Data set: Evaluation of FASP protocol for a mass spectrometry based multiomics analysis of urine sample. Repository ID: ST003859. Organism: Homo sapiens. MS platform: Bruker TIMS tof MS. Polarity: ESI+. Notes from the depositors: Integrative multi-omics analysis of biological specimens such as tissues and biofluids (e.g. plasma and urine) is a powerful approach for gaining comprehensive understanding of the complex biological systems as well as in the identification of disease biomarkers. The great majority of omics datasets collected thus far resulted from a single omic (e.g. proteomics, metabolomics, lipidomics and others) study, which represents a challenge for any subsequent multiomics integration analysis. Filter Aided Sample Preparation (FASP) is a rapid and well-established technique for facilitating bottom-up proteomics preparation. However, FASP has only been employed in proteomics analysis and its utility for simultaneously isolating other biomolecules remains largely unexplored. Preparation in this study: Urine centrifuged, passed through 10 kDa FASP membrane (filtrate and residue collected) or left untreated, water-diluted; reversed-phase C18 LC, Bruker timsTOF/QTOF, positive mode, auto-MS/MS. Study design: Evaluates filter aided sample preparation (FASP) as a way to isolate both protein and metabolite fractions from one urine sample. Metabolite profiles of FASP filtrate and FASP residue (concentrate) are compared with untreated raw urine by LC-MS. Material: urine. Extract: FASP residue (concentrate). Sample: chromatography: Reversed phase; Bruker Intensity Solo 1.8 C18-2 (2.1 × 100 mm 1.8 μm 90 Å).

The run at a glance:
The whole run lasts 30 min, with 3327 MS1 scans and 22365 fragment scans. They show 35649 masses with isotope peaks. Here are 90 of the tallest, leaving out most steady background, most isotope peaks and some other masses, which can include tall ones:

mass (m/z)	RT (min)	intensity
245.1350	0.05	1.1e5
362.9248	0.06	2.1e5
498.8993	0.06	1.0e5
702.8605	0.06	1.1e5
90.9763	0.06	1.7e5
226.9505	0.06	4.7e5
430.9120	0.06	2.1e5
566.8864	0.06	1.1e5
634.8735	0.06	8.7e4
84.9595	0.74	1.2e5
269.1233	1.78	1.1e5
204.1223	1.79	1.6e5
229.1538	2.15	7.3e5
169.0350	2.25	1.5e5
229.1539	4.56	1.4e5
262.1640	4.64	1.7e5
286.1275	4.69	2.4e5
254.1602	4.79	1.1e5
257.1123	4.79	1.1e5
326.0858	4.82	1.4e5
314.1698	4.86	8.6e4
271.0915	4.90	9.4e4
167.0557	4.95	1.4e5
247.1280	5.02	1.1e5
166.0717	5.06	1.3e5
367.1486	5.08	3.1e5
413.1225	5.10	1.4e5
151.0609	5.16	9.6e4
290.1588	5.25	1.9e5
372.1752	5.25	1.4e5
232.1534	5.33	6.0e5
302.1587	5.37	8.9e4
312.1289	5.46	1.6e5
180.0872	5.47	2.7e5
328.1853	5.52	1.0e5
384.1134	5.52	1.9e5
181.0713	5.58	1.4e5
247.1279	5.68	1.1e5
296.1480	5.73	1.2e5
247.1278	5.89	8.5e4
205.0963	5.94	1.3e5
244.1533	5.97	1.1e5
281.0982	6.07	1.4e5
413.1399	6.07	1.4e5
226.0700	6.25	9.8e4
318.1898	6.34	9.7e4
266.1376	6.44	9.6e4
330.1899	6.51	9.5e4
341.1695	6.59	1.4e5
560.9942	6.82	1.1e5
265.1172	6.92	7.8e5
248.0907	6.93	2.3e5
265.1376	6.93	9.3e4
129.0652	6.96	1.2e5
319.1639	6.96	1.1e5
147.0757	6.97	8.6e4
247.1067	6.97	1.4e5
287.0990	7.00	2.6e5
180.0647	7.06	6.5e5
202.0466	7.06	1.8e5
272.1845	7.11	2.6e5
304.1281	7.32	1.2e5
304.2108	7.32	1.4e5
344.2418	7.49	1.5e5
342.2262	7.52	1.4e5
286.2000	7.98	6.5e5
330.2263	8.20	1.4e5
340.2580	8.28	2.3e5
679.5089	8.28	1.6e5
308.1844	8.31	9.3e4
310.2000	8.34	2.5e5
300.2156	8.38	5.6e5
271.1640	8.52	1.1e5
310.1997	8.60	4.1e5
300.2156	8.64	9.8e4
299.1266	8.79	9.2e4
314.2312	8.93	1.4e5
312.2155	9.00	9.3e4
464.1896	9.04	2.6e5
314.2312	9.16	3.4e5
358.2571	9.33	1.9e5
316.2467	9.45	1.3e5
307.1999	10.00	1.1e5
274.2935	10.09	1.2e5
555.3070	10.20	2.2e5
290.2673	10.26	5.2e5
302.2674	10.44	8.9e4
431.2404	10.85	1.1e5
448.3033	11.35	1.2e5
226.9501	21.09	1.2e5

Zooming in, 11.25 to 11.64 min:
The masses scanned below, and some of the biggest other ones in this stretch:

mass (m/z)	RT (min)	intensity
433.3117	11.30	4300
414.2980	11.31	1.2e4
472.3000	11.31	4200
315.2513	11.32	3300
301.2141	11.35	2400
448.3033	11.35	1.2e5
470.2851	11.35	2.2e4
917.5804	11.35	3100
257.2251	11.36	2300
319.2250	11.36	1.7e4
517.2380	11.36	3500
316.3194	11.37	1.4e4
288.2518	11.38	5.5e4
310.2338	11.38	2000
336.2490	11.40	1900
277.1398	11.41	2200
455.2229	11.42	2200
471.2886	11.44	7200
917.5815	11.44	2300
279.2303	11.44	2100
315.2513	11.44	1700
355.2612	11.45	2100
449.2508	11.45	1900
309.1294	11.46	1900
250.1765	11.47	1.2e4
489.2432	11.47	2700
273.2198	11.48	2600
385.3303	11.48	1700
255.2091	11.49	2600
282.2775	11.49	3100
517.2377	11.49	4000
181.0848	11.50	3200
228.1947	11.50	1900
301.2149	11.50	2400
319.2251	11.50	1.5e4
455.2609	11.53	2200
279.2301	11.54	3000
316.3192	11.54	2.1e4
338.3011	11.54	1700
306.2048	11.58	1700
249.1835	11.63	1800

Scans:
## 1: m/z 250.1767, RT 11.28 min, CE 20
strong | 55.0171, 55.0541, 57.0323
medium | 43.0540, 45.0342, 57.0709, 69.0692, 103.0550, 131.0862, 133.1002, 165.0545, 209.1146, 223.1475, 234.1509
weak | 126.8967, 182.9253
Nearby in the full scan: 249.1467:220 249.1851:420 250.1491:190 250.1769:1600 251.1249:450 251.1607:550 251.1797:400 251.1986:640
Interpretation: Ion formula C13H25NNaO2+; adduct and structure open. Another ion of the same compound would help confirm this.
Peak assignments: 43.0540 C3H7+; 45.0342 C2H5O+; 55.0171 C3H3O+ (loss of C10H22NNaO); 55.0541 C4H7+ (loss of C9H18NNaO2); 57.0323 C3H5O+ (loss of C10H20NNaO); 69.0692 C5H9+ (loss of C8H16NNaO2); 133.1002 C10H13+

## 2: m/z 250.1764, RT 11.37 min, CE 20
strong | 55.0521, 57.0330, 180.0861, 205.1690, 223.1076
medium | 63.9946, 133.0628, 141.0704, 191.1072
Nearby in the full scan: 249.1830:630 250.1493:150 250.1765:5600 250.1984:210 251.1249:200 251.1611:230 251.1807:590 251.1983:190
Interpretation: Ion formula C13H25NNaO2+; adduct and structure open. Another ion of the same compound would help confirm this. Some main peaks are unassigned, so the spectrum may be mixed.

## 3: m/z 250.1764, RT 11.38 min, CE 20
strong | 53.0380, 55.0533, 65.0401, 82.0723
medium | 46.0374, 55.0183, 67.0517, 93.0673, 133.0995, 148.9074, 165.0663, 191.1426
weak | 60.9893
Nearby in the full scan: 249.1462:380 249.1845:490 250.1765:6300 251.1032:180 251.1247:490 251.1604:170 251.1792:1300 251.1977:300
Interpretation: Ion formula C13H25NNaO2+; adduct and structure open. Another ion of the same compound would help confirm this.

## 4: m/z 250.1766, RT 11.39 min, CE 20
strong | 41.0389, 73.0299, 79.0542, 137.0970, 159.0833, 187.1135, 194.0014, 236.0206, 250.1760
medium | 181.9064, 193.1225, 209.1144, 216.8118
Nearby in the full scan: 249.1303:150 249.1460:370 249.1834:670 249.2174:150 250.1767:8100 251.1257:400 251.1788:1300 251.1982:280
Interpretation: Ion formula C13H25NNaO2+; adduct and structure open. Another ion of the same compound would help confirm this.

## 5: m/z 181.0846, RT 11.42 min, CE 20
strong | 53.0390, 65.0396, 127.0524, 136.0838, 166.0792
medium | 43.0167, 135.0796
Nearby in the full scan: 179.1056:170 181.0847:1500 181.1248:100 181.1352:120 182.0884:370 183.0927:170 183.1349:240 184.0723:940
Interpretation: Ion formula C10H13O3+; adduct and structure open. A better scan would help confirm this.

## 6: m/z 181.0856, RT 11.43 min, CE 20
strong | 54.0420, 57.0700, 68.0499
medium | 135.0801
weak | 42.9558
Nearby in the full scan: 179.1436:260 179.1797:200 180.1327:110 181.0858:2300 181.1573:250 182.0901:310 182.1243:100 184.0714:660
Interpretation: Neutral losses: CH2O2 to 135.0801. By mass alone: 135.0801 C9H11O+, 57.0700 C4H9+.

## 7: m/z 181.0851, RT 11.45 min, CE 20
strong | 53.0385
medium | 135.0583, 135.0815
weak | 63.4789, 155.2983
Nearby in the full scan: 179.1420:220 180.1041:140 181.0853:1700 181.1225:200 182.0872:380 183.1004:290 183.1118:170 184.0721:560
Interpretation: Ion formula C10H13O3+; adduct and structure open.
Candidates for C10H12O3 [M+H]+, with the chance of each: Gibepyrone E, Cc1ccc(C2(C)OC2C)oc1=O 0.18; something else 0.82
Peak assignments: 53.0385 C4H5+ (loss of C6H8O3)

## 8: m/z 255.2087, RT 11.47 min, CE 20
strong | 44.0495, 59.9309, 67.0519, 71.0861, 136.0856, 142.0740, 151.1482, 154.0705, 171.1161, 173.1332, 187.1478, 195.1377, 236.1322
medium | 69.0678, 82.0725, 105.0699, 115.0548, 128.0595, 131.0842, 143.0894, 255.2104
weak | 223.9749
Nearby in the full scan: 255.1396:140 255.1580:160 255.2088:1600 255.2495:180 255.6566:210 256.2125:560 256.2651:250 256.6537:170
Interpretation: Ion formula probably C19H27+. Another ion of the same compound would help confirm this. Some main peaks are unassigned, so the spectrum may be mixed.

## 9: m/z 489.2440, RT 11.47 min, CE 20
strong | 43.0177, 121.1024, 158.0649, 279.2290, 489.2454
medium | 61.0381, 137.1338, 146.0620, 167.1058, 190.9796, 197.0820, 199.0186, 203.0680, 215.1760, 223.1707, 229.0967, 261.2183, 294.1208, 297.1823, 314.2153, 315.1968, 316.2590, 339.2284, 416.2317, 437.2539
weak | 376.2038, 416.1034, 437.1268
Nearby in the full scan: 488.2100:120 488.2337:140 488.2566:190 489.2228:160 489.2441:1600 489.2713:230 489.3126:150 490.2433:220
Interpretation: Ion formula probably C25H38NaO8+. A better scan would help confirm this.

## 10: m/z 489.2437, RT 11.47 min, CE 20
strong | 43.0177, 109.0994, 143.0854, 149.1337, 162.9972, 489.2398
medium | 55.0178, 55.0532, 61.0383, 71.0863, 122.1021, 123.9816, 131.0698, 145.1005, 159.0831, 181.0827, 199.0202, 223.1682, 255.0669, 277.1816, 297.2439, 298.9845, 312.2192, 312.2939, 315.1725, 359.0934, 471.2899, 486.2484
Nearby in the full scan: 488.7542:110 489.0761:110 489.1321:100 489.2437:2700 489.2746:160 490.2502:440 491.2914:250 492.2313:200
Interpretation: By mass alone: 145.1005 C11H13+, 143.0854 C11H11+, 131.0698 C6H11O3+, 55.0178 C3H3O+, 43.0177 C2H3O+.

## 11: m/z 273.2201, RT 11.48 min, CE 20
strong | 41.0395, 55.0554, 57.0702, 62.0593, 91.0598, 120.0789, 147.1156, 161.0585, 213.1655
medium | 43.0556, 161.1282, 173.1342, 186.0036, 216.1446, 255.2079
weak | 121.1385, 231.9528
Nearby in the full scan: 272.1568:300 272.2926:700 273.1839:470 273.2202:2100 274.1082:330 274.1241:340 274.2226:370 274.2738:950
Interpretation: By mass alone: 62.0593 C2H8NO+, 57.0702 C4H9+.

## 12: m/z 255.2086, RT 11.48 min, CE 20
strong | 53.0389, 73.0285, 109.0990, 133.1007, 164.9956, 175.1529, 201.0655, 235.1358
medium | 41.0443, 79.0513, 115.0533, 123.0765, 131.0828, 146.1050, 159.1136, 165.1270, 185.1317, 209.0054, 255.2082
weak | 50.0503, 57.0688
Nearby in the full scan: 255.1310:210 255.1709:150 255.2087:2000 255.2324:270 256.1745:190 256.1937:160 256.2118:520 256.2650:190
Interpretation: Ion formula probably C19H27+. Another ion of the same compound would help confirm this. Some main peaks are unassigned, so the spectrum may be mixed.

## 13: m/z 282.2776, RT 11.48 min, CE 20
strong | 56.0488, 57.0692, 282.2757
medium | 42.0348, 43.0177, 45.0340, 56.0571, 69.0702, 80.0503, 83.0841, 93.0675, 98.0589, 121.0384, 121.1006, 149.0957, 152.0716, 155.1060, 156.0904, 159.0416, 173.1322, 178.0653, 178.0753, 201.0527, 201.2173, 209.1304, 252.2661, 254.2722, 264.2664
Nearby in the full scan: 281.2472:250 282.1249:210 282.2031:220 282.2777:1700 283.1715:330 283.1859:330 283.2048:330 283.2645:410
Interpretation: Neutral losses: H2O to 264.2664. By mass alone: 69.0702 C5H9+, 57.0692 C4H9+, 56.0488 C3H6N+, 43.0177 C2H3O+.

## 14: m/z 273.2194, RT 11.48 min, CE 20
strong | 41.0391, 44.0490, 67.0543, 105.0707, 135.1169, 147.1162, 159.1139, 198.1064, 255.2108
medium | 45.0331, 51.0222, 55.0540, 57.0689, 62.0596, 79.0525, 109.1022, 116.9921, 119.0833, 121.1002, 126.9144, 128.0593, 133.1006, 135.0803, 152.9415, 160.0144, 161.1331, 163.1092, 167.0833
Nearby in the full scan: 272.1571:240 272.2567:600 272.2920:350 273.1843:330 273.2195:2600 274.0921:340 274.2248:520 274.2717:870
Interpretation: Ion formula probably C19H29O+.

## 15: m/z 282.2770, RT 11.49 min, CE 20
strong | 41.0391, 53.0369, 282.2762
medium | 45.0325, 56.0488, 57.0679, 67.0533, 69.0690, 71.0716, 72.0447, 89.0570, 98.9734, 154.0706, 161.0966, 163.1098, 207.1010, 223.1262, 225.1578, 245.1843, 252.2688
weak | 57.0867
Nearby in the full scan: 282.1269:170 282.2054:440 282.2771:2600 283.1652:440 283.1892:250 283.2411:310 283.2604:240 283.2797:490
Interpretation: By mass alone: 72.0447 C3H6NO+, 56.0488 C3H6N+.

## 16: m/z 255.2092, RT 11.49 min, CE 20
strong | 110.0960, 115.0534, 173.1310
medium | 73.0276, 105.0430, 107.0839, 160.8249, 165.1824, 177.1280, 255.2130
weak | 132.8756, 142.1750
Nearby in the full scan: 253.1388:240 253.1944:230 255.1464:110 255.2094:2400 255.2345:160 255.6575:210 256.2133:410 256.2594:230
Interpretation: Ion formula probably C19H27+. Another ion of the same compound would help confirm this. Some main peaks are unassigned, so the spectrum may be mixed.

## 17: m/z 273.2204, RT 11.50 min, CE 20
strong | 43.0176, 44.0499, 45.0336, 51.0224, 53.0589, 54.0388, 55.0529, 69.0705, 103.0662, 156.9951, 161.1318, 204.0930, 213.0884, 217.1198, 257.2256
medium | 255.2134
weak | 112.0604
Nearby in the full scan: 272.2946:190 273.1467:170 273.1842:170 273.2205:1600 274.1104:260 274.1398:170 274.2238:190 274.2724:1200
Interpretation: Ion formula probably C19H29O+. A better scan would help confirm this.

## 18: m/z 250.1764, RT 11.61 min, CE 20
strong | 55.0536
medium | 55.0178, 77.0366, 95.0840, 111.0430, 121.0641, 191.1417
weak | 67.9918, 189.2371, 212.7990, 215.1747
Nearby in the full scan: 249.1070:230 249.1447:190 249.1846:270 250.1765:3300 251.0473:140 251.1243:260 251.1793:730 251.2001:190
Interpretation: Ion C13H25NNaO2+, likely [M+Na]+ of C13H25NO2; structure open. Another ion of the same compound would help confirm this.
Peak assignments: 55.0178 C3H3O+ (loss of C10H22NNaO); 55.0536 C4H7+ (loss of C9H18NNaO2); 111.0430 C6H7O2+; 121.0641 C8H9O+; 191.1417 C13H19O+

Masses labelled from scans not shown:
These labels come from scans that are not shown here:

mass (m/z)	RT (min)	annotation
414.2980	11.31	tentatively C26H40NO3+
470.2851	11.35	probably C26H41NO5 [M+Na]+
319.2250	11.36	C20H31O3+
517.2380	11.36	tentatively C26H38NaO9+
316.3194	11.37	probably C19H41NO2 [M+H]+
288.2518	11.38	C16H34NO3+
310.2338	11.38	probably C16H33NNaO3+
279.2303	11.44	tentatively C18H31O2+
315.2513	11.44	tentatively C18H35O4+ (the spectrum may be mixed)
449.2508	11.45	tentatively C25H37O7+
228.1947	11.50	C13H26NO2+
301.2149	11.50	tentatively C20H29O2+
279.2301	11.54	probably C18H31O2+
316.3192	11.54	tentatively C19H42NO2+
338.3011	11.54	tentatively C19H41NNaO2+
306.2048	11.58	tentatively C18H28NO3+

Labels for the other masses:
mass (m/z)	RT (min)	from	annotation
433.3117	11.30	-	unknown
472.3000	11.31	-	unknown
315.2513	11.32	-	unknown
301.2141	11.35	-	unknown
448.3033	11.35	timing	probably [M+H]+ of the molecule that gives 470.2851 (C26H41NO5)
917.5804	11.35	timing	probably [2M+Na]+ of the molecule that gives 470.2851 (C26H41NO5)
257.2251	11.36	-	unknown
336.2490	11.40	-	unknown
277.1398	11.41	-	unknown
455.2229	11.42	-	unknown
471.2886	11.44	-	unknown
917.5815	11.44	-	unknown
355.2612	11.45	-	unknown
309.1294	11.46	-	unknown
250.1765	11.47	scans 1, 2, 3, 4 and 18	probably C13H25NO2 [M+Na]+
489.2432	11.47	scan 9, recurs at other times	tentatively C25H38NaO8+ (perhaps background, or a peak's tail)
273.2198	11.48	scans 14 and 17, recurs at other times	tentatively C19H29O+ (perhaps background, or a peak's tail)
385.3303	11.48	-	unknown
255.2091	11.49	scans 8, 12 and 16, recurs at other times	tentatively C19H27+ (the spectrum may be mixed) (perhaps background, or a peak's tail)
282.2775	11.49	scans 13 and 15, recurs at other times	unknown (perhaps background, or a peak's tail)
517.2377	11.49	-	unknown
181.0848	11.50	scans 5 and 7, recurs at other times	probably C10H13O3+ (perhaps background, or a peak's tail)
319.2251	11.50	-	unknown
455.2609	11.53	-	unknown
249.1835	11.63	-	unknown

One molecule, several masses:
- At 11.35 min, 3 masses probably come from one molecule, C26H41NO5: 470.2851 [M+Na]+, 448.3033 [M+H]+ and 917.5804 [2M+Na]+.